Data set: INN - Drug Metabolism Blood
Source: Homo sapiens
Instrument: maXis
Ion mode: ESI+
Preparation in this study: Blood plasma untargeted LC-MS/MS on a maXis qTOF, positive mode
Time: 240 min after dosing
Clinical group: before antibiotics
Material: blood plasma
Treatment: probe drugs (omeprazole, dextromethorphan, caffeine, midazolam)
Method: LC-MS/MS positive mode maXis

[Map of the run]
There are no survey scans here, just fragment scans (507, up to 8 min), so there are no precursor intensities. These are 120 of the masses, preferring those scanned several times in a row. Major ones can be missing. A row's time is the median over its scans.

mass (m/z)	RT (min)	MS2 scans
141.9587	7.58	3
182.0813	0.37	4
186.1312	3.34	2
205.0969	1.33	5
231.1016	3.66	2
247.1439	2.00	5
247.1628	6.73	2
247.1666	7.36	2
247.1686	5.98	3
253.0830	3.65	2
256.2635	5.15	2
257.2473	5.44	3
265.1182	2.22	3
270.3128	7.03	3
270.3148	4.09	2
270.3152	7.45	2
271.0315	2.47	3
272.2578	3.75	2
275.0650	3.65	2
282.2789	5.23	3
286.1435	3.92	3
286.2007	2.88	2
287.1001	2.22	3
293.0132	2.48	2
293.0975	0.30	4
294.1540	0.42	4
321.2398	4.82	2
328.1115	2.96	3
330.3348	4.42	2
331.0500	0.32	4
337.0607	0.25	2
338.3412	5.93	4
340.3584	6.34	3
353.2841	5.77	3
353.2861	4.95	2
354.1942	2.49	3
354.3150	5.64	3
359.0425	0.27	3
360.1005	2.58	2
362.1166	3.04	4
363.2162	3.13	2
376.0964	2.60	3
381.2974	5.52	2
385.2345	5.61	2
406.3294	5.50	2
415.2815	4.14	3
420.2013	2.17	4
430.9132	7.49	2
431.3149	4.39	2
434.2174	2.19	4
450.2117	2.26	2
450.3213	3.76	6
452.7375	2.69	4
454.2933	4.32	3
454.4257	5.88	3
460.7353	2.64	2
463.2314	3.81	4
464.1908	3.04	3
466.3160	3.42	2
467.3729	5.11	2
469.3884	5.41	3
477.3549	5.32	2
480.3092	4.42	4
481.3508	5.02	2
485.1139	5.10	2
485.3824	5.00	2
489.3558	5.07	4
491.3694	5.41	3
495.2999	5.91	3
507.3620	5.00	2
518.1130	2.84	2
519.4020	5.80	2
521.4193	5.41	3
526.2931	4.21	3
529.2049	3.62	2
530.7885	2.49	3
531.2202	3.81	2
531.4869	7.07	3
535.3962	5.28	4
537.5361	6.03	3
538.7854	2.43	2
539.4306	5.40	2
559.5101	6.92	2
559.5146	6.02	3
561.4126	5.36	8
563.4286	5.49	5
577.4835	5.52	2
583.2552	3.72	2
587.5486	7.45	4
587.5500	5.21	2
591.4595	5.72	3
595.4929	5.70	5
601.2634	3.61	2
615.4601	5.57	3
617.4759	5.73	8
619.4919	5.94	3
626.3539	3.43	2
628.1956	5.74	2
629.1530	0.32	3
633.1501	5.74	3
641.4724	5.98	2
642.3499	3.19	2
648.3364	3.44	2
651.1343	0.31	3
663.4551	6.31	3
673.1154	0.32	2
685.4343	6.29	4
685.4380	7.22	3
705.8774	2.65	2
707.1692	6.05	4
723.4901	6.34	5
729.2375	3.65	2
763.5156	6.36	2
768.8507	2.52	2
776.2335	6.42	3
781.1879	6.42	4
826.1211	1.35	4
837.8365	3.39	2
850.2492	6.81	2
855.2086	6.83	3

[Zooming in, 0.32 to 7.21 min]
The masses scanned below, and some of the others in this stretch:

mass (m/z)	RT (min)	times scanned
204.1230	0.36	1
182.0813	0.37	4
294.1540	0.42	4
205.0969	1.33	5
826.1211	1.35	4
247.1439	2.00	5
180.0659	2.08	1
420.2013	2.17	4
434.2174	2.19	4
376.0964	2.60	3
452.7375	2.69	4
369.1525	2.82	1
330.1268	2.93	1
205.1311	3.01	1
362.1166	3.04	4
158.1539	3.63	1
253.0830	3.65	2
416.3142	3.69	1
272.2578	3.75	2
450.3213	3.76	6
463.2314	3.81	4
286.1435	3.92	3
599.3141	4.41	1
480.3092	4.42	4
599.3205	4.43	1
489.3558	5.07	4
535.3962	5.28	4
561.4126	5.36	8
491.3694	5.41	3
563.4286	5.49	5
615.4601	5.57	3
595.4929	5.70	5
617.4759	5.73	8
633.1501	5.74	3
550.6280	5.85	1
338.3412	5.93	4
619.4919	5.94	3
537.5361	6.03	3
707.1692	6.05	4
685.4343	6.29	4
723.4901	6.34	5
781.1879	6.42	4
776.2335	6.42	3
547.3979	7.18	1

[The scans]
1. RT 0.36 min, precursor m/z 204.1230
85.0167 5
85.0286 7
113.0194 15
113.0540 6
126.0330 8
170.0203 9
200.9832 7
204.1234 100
Composition C9H18NO4+; not identified further. This scan alone may not settle the call.

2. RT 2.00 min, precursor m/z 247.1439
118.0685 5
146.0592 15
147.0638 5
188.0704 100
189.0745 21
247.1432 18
Composition C14H19N2O2+; not identified further. This scan alone may not settle the call.
Peak assignments:
- m/z 146.0592 C9H8NO+
- m/z 188.0704 C11H10NO2+
- m/z 247.1432 C14H19N2O2+ precursor

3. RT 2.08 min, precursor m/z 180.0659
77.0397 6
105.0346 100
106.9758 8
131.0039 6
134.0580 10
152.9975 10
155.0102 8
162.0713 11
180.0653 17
Composition C9H10NO3+; not identified further. This scan alone may not settle the call.

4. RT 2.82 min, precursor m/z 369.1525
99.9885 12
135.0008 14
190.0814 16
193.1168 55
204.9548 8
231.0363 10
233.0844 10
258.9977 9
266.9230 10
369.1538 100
Best ion formula, uncertain: C16H26NaO8+. This scan alone may not settle the call.

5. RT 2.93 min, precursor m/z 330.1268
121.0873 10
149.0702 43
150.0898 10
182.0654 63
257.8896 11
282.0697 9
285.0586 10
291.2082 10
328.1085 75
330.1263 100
Composition C17H20N3O2S+; not identified further. This scan alone may not settle the call.

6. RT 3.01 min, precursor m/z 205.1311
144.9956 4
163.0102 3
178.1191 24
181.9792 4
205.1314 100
Composition C10H18N2NaO+; not identified further. This scan alone may not settle the call.
Peak assignments:
- m/z 178.1191 C9H17NNaO+
- m/z 205.1314 C10H18N2NaO+ precursor

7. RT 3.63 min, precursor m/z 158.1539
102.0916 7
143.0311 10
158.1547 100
Best ion formula, uncertain: C9H20NO+. This scan alone may not settle the call.

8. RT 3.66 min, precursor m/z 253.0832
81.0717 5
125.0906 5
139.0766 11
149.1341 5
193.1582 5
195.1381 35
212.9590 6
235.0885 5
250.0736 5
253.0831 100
Composition C14H14NaO3+; not identified further. This ion alone may not settle the call.

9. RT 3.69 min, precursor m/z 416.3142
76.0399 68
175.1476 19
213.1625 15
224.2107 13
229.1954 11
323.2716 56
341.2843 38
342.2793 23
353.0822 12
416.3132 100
[M+H-H2O]+ of C26H43NO4, probably Glycolithocholic acid, CC(CCC(=O)NCC(=O)O)C1CCC2C3CCC4CC(O)CCC4(C)C3CCC12C.
Peak assignments:
- m/z 76.0399 C2H6NO2+
- m/z 175.1476 C13H19+
- m/z 213.1625 C16H21+
- m/z 229.1954 C17H25+
- m/z 323.2716 C24H35+
- m/z 341.2843 C24H37O+
- m/z 342.2793 C23H36NO+
- m/z 416.3132 C26H42NO3+ precursor
Possible structures for C26H43NO4 [M+H-H2O]+ (probability):
- Glycolithocholic acid, CC(CCC(=O)NCC(=O)O)C1CCC2C3CCC4CC(O)CCC4(C)C3CCC12C: 80%
- not listed: 20%

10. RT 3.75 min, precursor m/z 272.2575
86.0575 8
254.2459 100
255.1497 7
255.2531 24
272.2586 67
Composition C16H34NO2+; not identified further. This scan alone may not settle the call.

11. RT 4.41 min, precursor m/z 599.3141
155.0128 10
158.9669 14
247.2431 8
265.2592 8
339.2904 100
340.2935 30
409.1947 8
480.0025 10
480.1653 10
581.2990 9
A weak lead: LPI 18:1, C27H51O12P, [M+H]+. This scan alone may not settle the call.
Peak assignments:
- m/z 247.2431 C18H31+
- m/z 339.2904 C21H39O3+

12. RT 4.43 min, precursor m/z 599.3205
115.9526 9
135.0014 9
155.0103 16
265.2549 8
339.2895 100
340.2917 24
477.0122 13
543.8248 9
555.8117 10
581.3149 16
A weak lead: LPI 18:1, C27H51O12P, [M+H]+.
Peak assignments:
- m/z 155.0103 C3H8O5P+
- m/z 339.2895 C21H39O3+

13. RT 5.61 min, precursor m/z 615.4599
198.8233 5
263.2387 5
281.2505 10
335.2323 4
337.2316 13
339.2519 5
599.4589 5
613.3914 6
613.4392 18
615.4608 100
Best ion formula, uncertain: C36H64NaO6+. This scan alone may not settle the call.

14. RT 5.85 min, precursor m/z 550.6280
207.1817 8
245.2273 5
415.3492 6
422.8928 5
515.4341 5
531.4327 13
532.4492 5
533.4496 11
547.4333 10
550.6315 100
Best ion formula, uncertain: C38H80N+.

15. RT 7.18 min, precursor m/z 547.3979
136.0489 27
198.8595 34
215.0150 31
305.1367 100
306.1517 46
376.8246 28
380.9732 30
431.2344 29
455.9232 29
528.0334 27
Best ion formula, uncertain: C33H55O6+. Some main peaks are unassigned, so the spectrum may be mixed.

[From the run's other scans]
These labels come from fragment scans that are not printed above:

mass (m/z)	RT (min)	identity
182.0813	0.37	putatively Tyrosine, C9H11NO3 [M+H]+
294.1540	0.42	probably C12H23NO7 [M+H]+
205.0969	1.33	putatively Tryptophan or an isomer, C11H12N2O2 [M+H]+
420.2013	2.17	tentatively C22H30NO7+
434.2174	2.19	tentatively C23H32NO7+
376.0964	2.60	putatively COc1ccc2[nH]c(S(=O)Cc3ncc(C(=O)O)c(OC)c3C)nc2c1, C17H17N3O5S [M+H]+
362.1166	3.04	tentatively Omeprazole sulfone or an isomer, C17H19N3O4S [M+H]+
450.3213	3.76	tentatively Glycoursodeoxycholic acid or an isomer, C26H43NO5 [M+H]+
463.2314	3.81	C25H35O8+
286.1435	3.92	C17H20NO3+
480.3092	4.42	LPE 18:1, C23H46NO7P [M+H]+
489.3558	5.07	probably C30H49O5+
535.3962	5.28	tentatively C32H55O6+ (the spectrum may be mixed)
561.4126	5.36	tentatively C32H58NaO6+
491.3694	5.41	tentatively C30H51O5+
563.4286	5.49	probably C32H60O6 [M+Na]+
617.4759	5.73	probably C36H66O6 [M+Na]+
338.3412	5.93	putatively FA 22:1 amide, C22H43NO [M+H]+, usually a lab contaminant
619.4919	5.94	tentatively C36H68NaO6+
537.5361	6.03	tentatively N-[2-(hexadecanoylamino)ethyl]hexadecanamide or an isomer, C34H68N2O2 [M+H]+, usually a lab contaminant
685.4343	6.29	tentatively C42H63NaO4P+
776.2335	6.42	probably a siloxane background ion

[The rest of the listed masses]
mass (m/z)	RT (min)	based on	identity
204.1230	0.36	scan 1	probably C9H18NO4+
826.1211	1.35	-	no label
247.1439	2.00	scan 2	probably C14H19N2O2+
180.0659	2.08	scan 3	probably C9H10NO3+
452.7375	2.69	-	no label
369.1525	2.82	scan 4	tentatively C16H26NaO8+
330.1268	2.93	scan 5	probably C17H20N3O2S+
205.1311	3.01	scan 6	probably C10H18N2NaO+
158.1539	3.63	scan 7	tentatively C9H20NO+
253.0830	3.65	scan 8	probably C14H14NaO3+
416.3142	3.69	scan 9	likely Glycolithocholic acid, C26H43NO4 [M+H-H2O]+
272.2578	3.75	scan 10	probably C16H34NO2+
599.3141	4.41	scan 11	tentatively LPI 18:1, C27H51O12P [M+H]+
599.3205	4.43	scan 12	tentatively LPI 18:1, C27H51O12P [M+H]+
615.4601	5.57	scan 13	tentatively C36H64NaO6+
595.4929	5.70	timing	probably [M+H]+ of the molecule that gives 617.4759 (C36H66O6)
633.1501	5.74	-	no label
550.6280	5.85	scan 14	tentatively C38H80N+
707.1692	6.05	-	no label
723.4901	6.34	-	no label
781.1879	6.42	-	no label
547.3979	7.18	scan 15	tentatively C33H55O6+ (the spectrum may be mixed)

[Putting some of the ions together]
- At 5.73 min, 2 masses probably come from one molecule, C36H66O6: 617.4759 [M+Na]+ and 595.4929 [M+H]+.